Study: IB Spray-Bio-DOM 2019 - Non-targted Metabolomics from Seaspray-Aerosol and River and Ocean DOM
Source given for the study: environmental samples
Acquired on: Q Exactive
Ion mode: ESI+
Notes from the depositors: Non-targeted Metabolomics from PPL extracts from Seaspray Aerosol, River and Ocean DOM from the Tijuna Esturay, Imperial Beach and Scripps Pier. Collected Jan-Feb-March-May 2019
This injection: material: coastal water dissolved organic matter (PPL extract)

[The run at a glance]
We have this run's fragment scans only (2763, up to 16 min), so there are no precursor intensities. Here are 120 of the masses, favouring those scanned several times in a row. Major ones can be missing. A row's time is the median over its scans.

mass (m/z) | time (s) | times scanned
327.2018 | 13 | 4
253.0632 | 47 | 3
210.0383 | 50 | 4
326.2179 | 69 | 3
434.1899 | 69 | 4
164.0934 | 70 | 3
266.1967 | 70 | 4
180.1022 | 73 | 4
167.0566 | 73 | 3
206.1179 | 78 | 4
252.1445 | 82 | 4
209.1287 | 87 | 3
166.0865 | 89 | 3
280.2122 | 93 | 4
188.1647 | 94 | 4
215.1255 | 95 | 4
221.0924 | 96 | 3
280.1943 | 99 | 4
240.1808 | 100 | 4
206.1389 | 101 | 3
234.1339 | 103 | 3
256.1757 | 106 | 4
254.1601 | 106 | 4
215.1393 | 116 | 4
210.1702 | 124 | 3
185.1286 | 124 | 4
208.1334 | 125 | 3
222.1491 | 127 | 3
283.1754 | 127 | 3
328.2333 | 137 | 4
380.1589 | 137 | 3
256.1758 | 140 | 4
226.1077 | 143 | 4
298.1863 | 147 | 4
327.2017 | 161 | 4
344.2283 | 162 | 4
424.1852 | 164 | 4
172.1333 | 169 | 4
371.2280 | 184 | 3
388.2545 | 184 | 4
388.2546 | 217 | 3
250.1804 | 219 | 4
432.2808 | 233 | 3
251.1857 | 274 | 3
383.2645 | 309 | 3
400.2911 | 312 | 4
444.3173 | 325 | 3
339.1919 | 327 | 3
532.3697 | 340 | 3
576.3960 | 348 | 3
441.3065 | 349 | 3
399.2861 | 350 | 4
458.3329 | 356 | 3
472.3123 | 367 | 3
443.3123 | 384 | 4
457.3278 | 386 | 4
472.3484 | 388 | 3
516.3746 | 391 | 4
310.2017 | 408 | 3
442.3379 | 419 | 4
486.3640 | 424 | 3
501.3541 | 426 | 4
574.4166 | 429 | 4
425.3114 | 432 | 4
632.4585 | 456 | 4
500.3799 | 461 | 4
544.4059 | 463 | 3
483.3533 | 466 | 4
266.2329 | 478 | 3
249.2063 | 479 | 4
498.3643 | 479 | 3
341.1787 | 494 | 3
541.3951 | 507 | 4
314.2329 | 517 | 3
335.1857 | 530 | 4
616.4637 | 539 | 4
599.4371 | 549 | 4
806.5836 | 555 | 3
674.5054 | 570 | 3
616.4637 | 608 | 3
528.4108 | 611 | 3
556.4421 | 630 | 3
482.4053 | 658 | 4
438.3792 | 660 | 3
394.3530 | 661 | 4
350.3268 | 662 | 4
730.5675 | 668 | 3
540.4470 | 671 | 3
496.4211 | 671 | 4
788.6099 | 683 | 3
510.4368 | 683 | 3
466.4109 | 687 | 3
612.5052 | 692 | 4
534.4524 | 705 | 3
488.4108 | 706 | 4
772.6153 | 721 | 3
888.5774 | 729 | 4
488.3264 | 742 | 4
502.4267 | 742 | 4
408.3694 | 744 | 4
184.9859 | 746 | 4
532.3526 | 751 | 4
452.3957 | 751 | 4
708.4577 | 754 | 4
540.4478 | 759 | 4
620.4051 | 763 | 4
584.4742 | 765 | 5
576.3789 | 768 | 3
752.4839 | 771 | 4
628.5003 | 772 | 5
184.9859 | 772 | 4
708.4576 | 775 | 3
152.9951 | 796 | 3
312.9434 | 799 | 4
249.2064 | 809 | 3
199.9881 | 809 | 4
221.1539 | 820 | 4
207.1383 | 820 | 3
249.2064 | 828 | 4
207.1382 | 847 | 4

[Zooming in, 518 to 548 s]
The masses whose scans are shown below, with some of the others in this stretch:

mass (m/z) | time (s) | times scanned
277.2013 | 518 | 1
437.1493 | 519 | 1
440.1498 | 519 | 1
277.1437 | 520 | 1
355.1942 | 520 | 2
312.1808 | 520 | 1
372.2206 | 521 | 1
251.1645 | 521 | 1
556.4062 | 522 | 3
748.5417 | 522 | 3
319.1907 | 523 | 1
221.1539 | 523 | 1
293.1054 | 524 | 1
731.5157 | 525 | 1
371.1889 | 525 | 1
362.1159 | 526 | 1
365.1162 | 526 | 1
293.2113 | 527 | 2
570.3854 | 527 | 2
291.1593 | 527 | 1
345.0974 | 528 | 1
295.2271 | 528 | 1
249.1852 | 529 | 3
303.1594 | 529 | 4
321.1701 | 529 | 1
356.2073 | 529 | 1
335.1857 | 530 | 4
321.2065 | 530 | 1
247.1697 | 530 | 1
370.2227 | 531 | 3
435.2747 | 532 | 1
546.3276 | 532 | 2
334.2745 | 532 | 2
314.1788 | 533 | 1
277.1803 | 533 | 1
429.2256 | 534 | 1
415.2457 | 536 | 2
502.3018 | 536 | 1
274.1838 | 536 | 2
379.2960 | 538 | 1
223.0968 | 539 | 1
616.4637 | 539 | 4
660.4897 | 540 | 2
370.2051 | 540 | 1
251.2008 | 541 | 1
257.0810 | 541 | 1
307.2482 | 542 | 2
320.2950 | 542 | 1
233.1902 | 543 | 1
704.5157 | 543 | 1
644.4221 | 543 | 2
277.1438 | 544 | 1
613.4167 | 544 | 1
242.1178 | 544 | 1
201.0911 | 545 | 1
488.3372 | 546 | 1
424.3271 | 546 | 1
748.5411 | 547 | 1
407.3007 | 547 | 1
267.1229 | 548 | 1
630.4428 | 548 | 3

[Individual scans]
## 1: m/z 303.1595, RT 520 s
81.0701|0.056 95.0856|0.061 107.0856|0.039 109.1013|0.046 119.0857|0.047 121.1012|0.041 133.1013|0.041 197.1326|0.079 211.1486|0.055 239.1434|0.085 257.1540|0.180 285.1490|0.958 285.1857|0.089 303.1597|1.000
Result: Assigned ions: 285.1490 C18H21O3+, 257.1540 C17H21O2+, 239.1434 C17H19O+, 197.1326 C15H17+, 95.0856 C7H11+, 81.0701 C6H9+. Ion formula C18H23O4+; adduct and structure open.

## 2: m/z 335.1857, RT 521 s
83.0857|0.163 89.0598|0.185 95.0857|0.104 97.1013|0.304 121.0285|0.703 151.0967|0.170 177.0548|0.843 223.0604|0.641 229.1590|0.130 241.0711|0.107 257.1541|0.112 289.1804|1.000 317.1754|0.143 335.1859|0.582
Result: Peaks explained: 289.1804 C18H25O3+, 177.0548 C10H9O3+, 121.0285 C7H5O2+. Ion formula C19H27O5+; adduct and structure open.

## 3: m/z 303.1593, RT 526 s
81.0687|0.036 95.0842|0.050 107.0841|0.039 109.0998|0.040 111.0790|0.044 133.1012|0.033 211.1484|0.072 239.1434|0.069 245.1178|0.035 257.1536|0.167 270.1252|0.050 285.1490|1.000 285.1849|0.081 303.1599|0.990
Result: Fragments: 285.1490 C18H21O3+, 257.1536 C17H21O2+, 239.1434 C17H19O+, 211.1484 C16H19+. Ion formula C18H23O4+; adduct and structure open.

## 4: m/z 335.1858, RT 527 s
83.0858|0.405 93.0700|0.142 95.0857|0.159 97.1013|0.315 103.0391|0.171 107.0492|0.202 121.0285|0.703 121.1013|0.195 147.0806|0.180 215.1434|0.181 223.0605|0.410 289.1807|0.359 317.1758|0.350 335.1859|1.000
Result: Assigned ions: 223.0605 C11H11O5+, 121.0285 C7H5O2+, 83.0858 C6H11+. Ion formula C19H27O5+; adduct and structure open.

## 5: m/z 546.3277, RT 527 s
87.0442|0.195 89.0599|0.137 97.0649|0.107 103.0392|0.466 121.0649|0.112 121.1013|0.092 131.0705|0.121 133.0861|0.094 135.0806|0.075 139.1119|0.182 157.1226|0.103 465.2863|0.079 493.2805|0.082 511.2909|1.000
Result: Fragments: 511.2909 C27H43O9+, 139.1119 C9H15O+, 131.0705 C6H11O3+, 103.0392 C4H7O3+, 89.0599 C4H9O2+, 87.0442 C4H7O2+. Ion C27H48NO10+, likely [M+NH4]+ of C27H44O10; structure open.

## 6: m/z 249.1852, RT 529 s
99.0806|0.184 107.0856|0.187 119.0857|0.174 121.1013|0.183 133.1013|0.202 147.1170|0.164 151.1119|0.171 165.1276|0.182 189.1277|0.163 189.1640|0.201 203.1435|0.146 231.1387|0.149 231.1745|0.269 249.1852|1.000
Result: Fragments: 231.1745 C16H23O+, 189.1640 C14H21+. Ion formula C16H25O2+; adduct and structure open.

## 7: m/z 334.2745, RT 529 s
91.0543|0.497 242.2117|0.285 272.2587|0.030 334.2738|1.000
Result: Ion C21H36NO2+, likely [M]+ of C21H36NO2; structure open. Likely class: Benzene and substituted derivatives.
Ranked candidates for C21H36NO2 [M]+:
- C[N+](C)(CCCCCCCCCCCC(=O)O)Cc1ccccc1 (in silico) 0.19
- benzyl-(2-decoxy-2-oxoethyl)-dimethylazanium, CCCCCCCCCCOC(=O)C[N+](C)(C)Cc1ccccc1 0.05
- something else 0.76

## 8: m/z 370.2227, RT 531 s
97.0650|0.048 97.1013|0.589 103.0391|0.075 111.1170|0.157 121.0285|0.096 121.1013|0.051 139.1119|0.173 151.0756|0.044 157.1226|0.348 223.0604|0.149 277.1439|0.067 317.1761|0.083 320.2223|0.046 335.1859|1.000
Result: Assigned product ions: 335.1859 C19H27O5+, 97.1013 C7H13+. Ion C19H32NO6+, likely [M+NH4]+ of C19H28O6; structure open.

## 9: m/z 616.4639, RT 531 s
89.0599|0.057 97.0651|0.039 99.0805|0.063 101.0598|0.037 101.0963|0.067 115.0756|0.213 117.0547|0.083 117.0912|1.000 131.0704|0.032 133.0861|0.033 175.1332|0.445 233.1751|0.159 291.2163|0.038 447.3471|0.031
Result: Assigned ions: 233.1751 C12H25O4+, 175.1332 C9H19O3+, 117.0912 C6H13O2+, 117.0547 C5H9O3+, 115.0756 C6H11O2+, 101.0963 C6H13O+. PPG (10), CC(O)COC(C)COC(C)COC(C)COC(C)COC(C)COC(C)COC(C)COC(C)COC(C)CO or a close isomer (C30H62O11, [M+NH4]+).
Ranked candidates for C30H62O11 [M+NH4]+:
- PPG (10), CC(O)COC(C)COC(C)COC(C)COC(C)COC(C)COC(C)COC(C)COC(C)COC(C)CO 0.47
- CC(O)COC(C)COC(C)COC(C)COC(C)COCC(C)OCC(C)OCC(C)OCC(C)OCC(C)O 0.10
- something else 0.43

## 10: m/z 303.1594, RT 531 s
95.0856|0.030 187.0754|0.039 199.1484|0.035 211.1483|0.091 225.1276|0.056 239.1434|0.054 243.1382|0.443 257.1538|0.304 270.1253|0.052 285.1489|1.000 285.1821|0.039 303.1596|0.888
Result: Fragments: 285.1489 C18H21O3+, 257.1538 C17H21O2+, 243.1382 C16H19O2+. Ion formula C18H23O4+; adduct and structure open.

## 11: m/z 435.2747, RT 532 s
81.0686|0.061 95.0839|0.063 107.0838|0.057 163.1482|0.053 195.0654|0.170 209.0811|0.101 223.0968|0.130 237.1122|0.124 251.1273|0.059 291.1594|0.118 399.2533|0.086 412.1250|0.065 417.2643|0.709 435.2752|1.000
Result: Fragments: 417.2643 C25H37O5+, 237.1122 C13H17O4+, 223.0968 C12H15O4+, 195.0654 C10H11O4+. Ion formula C25H39O6+; adduct and structure open.

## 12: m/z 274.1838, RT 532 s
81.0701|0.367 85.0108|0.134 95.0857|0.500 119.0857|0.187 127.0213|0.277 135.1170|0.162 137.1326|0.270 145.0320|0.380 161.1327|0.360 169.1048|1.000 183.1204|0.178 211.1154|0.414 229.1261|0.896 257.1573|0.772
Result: Assigned ions: 257.1573 C14H25O2S+, 229.1261 C12H21O2S+, 169.1048 C10H17S+, 95.0857 C7H11+. Ion formula C14H28NO2S+; adduct and structure open.

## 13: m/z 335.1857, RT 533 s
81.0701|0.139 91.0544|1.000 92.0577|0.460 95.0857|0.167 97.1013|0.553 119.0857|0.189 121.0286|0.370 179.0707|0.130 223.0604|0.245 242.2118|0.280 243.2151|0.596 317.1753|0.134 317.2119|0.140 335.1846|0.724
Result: Elutes with scan 8, and the two masses fit one molecule, C19H28O6, as [M+NH4]+ there and [M+H-H2O]+ here. So this ion is probably C19H27O5+.

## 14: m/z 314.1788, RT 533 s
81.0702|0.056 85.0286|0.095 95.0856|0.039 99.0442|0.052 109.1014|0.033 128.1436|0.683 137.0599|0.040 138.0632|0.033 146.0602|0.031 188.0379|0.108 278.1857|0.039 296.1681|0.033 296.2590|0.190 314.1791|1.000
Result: Fragment formulas: 188.0379 C7H10NO3S+, 128.1436 C8H18N+. Ion C16H28NO3S+, likely [M+H]+ of C16H27NO3S; structure open.

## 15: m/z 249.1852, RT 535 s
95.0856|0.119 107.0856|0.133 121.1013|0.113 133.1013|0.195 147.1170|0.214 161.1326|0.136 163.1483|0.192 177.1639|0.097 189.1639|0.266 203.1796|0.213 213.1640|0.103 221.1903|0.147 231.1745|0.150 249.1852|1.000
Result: Fragment formulas: 231.1745 C16H23O+, 221.1903 C15H25O+, 203.1796 C15H23+, 189.1639 C14H21+, 163.1483 C12H19+, 147.1170 C11H15+. Ion formula C16H25O2+; adduct and structure open.

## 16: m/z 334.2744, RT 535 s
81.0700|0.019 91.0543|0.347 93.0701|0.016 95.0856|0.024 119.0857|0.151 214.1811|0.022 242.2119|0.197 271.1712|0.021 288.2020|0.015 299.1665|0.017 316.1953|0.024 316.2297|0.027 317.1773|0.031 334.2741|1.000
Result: Peaks explained: 242.2119 C14H28NO2+, 119.0857 C9H11+, 91.0543 C7H7+. Ion C21H36NO2+, likely [M]+ of C21H36NO2; structure open.
Ranked candidates for C21H36NO2 [M]+:
- C[N+](C)(CCCCCCCCCCCC(=O)O)Cc1ccccc1 (in silico) 0.19
- benzyl-(2-decoxy-2-oxoethyl)-dimethylazanium, CCCCCCCCCCOC(=O)C[N+](C)(C)Cc1ccccc1 0.05
- something else 0.76

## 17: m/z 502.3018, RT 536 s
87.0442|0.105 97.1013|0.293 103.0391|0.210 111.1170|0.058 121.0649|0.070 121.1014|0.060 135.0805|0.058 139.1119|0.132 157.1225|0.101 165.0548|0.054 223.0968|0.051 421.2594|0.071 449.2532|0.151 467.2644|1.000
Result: Ion C25H44NO9+, likely [M+NH4]+ of C25H40O9; structure open.

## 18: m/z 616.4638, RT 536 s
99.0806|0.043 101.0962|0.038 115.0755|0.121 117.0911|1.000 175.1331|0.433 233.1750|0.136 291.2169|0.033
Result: Fragment formulas: 233.1750 C12H25O4+, 175.1331 C9H19O3+, 117.0911 C6H13O2+, 115.0755 C6H11O2+. PPG (10), CC(O)COC(C)COC(C)COC(C)COC(C)COC(C)COC(C)COC(C)COC(C)COC(C)CO or a close isomer (C30H62O11, [M+NH4]+). Likely class: Organooxygen compounds.
Ranked candidates for C30H62O11 [M+NH4]+:
- PPG (10), CC(O)COC(C)COC(C)COC(C)COC(C)COC(C)COC(C)COC(C)COC(C)COC(C)CO 0.48
- CC(O)COC(C)COC(C)COC(C)COC(C)COCC(C)OCC(C)OCC(C)OCC(C)OCC(C)O 0.10
- something else 0.42

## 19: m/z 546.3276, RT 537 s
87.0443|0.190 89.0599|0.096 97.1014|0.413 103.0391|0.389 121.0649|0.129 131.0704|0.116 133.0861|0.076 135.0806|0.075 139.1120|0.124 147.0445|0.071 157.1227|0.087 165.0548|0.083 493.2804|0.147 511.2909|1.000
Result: Assigned ions: 511.2909 C27H43O9+, 103.0391 C4H7O3+, 97.1014 C7H13+, 87.0443 C4H7O2+. Ion C27H48NO10+, likely [M+NH4]+ of C27H44O10; structure open.

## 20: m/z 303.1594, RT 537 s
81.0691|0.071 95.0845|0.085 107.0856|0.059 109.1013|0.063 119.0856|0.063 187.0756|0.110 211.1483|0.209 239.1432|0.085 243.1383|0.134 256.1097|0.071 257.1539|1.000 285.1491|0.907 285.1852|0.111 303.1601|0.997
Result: Fragment formulas: 285.1491 C18H21O3+, 257.1539 C17H21O2+, 211.1483 C16H19+, 187.0756 C12H11O2+. Level 3: related to the [M+H]+ ion of Gibberellin A12, C=C1CC23CC1CCC2C1(C)CCCC(C)(C(=O)O)C1C3C(=O)O, with -C2H6 (-30.0470 Da). Formula C18H22O4, [M+H]+. Treat the relationship as a lead only.

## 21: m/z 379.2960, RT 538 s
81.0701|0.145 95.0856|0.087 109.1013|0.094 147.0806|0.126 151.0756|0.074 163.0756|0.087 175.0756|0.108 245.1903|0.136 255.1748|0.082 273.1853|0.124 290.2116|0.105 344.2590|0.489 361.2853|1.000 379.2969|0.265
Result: Assigned product ions: 361.2853 C22H37N2O2+, 344.2590 C22H34NO2+, 245.1903 C17H25O+, 81.0701 C6H9+. Ion C22H39N2O3+, likely [M+H]+ of C22H38N2O3; structure open.

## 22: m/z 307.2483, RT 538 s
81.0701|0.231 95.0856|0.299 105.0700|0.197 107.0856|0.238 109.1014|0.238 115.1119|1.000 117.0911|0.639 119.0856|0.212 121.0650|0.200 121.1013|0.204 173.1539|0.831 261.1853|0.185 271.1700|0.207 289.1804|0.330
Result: Peaks explained: 173.1539 C10H21O2+, 117.0911 C6H13O2+, 115.1119 C7H15O+, 95.0856 C7H11+. Ion C16H35O5+, likely [M+H]+ of C16H34O5; structure open. Likely class: Organooxygen compounds.
Ranked candidates for C16H34O5 [M+H]+:
- CCCCOCC(C)OCC(C)OCC(C)OCC(C)O 0.09
- 2-[2-[2-(2-butoxypropoxy)propoxy]propoxy]propan-1-ol, CCCCOC(C)COC(C)COC(C)COC(C)CO 0.03
- something else 0.88

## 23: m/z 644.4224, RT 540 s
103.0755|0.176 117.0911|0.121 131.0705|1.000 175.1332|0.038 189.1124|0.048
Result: Assigned product ions: 131.0705 C6H11O3+, 103.0755 C5H11O2+. Ion C30H62NO13+, likely [M+NH4]+ of C30H58O13; structure open. Likely class: Carboxylic acids and derivatives.

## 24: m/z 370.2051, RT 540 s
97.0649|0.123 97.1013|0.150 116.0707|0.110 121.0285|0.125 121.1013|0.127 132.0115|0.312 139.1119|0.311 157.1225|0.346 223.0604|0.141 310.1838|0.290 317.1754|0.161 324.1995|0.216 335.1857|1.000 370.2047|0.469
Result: Neutral losses: CH2O2 to 324.1995, C2H4O2 to 310.1838. Ion formula C19H32NO4S+; adduct and structure open. A better scan would help confirm this.

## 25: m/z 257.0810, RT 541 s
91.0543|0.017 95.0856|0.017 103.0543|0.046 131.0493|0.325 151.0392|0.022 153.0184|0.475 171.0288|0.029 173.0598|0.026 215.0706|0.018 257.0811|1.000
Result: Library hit: Pinocembrin; C15H12O4; [M+H]+; c12c(O)cc(O)cc1OC(c1ccccc1)CC2=O. Class: Phenylpropanoids and polyketides / Flavonoids.

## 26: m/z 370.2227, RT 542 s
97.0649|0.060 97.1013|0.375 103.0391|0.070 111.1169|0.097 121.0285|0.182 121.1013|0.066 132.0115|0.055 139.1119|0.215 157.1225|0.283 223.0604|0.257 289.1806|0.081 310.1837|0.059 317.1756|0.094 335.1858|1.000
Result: Assigned product ions: 335.1858 C19H27O5+, 157.1225 C9H17O2+, 139.1119 C9H15O+, 121.0285 C7H5O2+, 111.1169 C8H15+, 97.1013 C7H13+. Ion C19H32NO6+, likely [M+NH4]+ of C19H28O6; structure open.

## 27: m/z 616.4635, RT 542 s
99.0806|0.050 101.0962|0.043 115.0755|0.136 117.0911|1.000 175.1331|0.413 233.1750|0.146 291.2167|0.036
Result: Peaks explained: 233.1750 C12H25O4+, 175.1331 C9H19O3+, 117.0911 C6H13O2+. PPG (10), CC(O)COC(C)COC(C)COC(C)COC(C)COC(C)COC(C)COC(C)COC(C)COC(C)CO or a close isomer (C30H62O11, [M+NH4]+). Likely class: Organooxygen compounds.
Ranked candidates for C30H62O11 [M+NH4]+:
- PPG (10), CC(O)COC(C)COC(C)COC(C)COC(C)COC(C)COC(C)COC(C)COC(C)COC(C)CO 0.48
- CC(O)COC(C)COC(C)COC(C)COC(C)COCC(C)OCC(C)OCC(C)OCC(C)OCC(C)O 0.10
- something else 0.42

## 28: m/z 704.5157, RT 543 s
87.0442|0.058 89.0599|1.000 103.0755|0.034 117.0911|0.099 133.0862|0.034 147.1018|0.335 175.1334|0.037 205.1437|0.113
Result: Peaks explained: 205.1437 C10H21O4+, 147.1018 C7H15O3+, 117.0911 C6H13O2+, 89.0599 C4H9O2+. Ion C34H74NO13+, likely [M+NH4]+ of C34H70O13; structure open. Likely class: Organooxygen compounds.

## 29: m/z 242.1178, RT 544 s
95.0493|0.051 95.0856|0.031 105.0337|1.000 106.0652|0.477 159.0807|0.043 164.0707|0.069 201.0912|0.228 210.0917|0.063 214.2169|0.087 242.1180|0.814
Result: Fragment formulas: 210.0917 C14H12NO+, 201.0912 C13H13O2+, 164.0707 C9H10NO2+, 106.0652 C7H8N+, 105.0337 C7H5O+, 95.0493 C6H7O+. Ion C15H16NO2+, likely [M+H]+ of C15H15NO2; structure open.
Ranked candidates for C15H15NO2 [M+H]+:
- (7-methoxy-6,7-dihydro-5H-pyrrolizin-3-yl)-phenylmethanone, COC1CCn2c(C(=O)c3ccccc3)ccc21 (in silico) 0.08
- N-[4-(methoxymethyl)phenyl]benzamide, COCc1ccc(NC(=O)c2ccccc2)cc1 0.04
- something else 0.88

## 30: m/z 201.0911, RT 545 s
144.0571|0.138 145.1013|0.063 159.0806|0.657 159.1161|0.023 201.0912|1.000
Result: Fragments: 159.0806 C11H11O+, 145.1013 C11H13+. Ion formula C13H13O2+; adduct and structure open. Likely class: Naphthalenes.

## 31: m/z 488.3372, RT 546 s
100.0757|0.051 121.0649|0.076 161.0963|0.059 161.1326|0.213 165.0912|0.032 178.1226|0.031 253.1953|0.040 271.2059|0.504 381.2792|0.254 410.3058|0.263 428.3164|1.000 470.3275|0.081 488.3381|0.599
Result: Fragment formulas: 470.3275 C29H44NO4+, 428.3164 C27H42NO3+, 410.3058 C27H40NO2+, 381.2792 C26H37O2+, 271.2059 C19H27O+, 161.1326 C12H17+. Ion formula C29H46NO5+; adduct and structure open. Likely class: Steroids and steroid derivatives.

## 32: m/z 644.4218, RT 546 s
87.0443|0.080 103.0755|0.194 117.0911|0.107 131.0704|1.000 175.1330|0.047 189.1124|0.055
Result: Peaks explained: 189.1124 C9H17O4+, 175.1330 C9H19O3+, 131.0704 C6H11O3+, 117.0911 C6H13O2+, 103.0755 C5H11O2+, 87.0443 C4H7O2+. Ion C30H62NO13+, likely [M+NH4]+ of C30H58O13; structure open. Likely class: Carboxylic acids and derivatives.

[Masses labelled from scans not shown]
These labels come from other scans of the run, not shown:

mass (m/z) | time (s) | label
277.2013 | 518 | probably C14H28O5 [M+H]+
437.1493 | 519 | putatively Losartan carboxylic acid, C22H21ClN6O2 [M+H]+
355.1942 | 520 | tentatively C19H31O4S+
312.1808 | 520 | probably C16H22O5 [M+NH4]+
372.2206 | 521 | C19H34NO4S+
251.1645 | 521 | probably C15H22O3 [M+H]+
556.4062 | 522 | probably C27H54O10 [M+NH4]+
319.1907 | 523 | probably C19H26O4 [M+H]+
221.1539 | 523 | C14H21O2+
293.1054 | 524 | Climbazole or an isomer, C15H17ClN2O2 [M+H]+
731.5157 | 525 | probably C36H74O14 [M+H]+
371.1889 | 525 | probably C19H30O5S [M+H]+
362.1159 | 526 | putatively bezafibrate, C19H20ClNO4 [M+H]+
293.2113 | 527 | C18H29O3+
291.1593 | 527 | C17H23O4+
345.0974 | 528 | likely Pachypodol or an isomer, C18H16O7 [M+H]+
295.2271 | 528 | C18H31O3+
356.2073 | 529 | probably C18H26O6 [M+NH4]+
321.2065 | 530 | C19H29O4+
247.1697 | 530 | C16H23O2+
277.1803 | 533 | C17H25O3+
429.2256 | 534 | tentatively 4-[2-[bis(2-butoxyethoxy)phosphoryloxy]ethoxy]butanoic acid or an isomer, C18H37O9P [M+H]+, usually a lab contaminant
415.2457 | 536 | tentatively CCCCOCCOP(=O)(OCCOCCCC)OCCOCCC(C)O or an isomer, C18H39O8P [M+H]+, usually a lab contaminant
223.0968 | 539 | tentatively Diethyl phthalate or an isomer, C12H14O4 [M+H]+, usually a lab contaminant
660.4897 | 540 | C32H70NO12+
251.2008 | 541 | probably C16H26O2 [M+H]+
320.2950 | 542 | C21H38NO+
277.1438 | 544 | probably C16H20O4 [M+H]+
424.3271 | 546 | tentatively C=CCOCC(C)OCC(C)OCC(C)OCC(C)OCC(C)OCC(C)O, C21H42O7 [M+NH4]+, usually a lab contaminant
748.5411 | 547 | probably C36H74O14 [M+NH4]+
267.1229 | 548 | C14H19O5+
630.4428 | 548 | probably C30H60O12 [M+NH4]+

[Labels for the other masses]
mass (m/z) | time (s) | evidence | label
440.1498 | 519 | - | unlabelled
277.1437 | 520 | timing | probably [M+H-H2O]+ of the molecule that gives 312.1808 (C16H22O5)
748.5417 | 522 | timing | probably [M+NH4]+ of the molecule that gives 731.5157 (C36H74O14)
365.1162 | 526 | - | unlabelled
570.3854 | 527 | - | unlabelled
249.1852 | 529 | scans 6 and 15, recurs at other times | C16H25O2+ (perhaps background, or a peak's tail)
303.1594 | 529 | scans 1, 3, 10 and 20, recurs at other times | probably C18H22O4 [M+H]+ (perhaps background, or a peak's tail)
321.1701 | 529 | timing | probably [M+H-H2O]+ of the molecule that gives 356.2073 (C18H26O6)
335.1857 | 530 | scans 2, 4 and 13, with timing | probably [M+H-H2O]+ of the molecule that gives 370.2227 (C19H28O6)
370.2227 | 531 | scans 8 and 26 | probably C19H28O6 [M+NH4]+
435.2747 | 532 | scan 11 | C25H39O6+
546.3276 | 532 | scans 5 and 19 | probably C27H44O10 [M+NH4]+
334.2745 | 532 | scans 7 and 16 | probably C21H36NO2 [M]+
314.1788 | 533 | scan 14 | probably C16H27NO3S [M+H]+
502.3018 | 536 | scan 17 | probably C25H40O9 [M+NH4]+
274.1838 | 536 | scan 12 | C14H28NO2S+
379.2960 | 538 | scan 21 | probably C22H38N2O3 [M+H]+
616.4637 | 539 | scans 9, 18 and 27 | PPG (10) or an isomer, C30H62O11 [M+NH4]+, usually a lab contaminant
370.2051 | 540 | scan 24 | probably C19H32NO4S+
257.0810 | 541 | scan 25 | putatively Pinocembrin, C15H12O4 [M+H]+
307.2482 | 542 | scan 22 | probably C16H34O5 [M+H]+
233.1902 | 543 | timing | probably [M+H-H2O]+ of the molecule that gives 251.2008 (C16H26O2)
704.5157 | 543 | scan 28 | probably C34H70O13 [M+NH4]+
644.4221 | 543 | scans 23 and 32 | probably C30H58O13 [M+NH4]+
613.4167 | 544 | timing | probably [M+H]+ of the molecule that gives 630.4428 (C30H60O12)
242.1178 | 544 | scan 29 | probably C15H15NO2 [M+H]+
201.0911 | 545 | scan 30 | C13H13O2+
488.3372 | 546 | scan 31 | C29H46NO5+
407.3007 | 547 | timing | probably [M+H]+ of the molecule that gives 424.3271 (tentatively C=CCOCC(C)OCC(C)OCC(C)OCC(C)OCC(C)OCC(C)O), usually a lab contaminant

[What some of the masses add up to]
- At 520 s, 2 masses probably come from one molecule, C16H22O5: 312.1808 [M+NH4]+ and 277.1437 [M+H-H2O]+.
- At 525 s, 2 masses probably come from one molecule, C36H74O14: 731.5157 [M+H]+ and 748.5417 [M+NH4]+.
- At 529 s, 2 masses probably come from one molecule, C18H26O6: 356.2073 [M+NH4]+ and 321.1701 [M+H-H2O]+.
- At 531 s, 2 masses probably come from one molecule, C19H28O6: 370.2227 [M+NH4]+ and 335.1857 [M+H-H2O]+.
- At 541 s, 2 masses probably come from one molecule, C16H26O2: 251.2008 [M+H]+ and 233.1902 [M+H-H2O]+.
- At 546 s, 2 masses probably come from one molecule, tentatively C=CCOCC(C)OCC(C)OCC(C)OCC(C)OCC(C)OCC(C)O (C21H42O7), usually a lab contaminant: 424.3271 [M+NH4]+ and 407.3007 [M+H]+.
- At 548 s, 2 masses probably come from one molecule, C30H60O12: 630.4428 [M+NH4]+ and 613.4167 [M+H]+.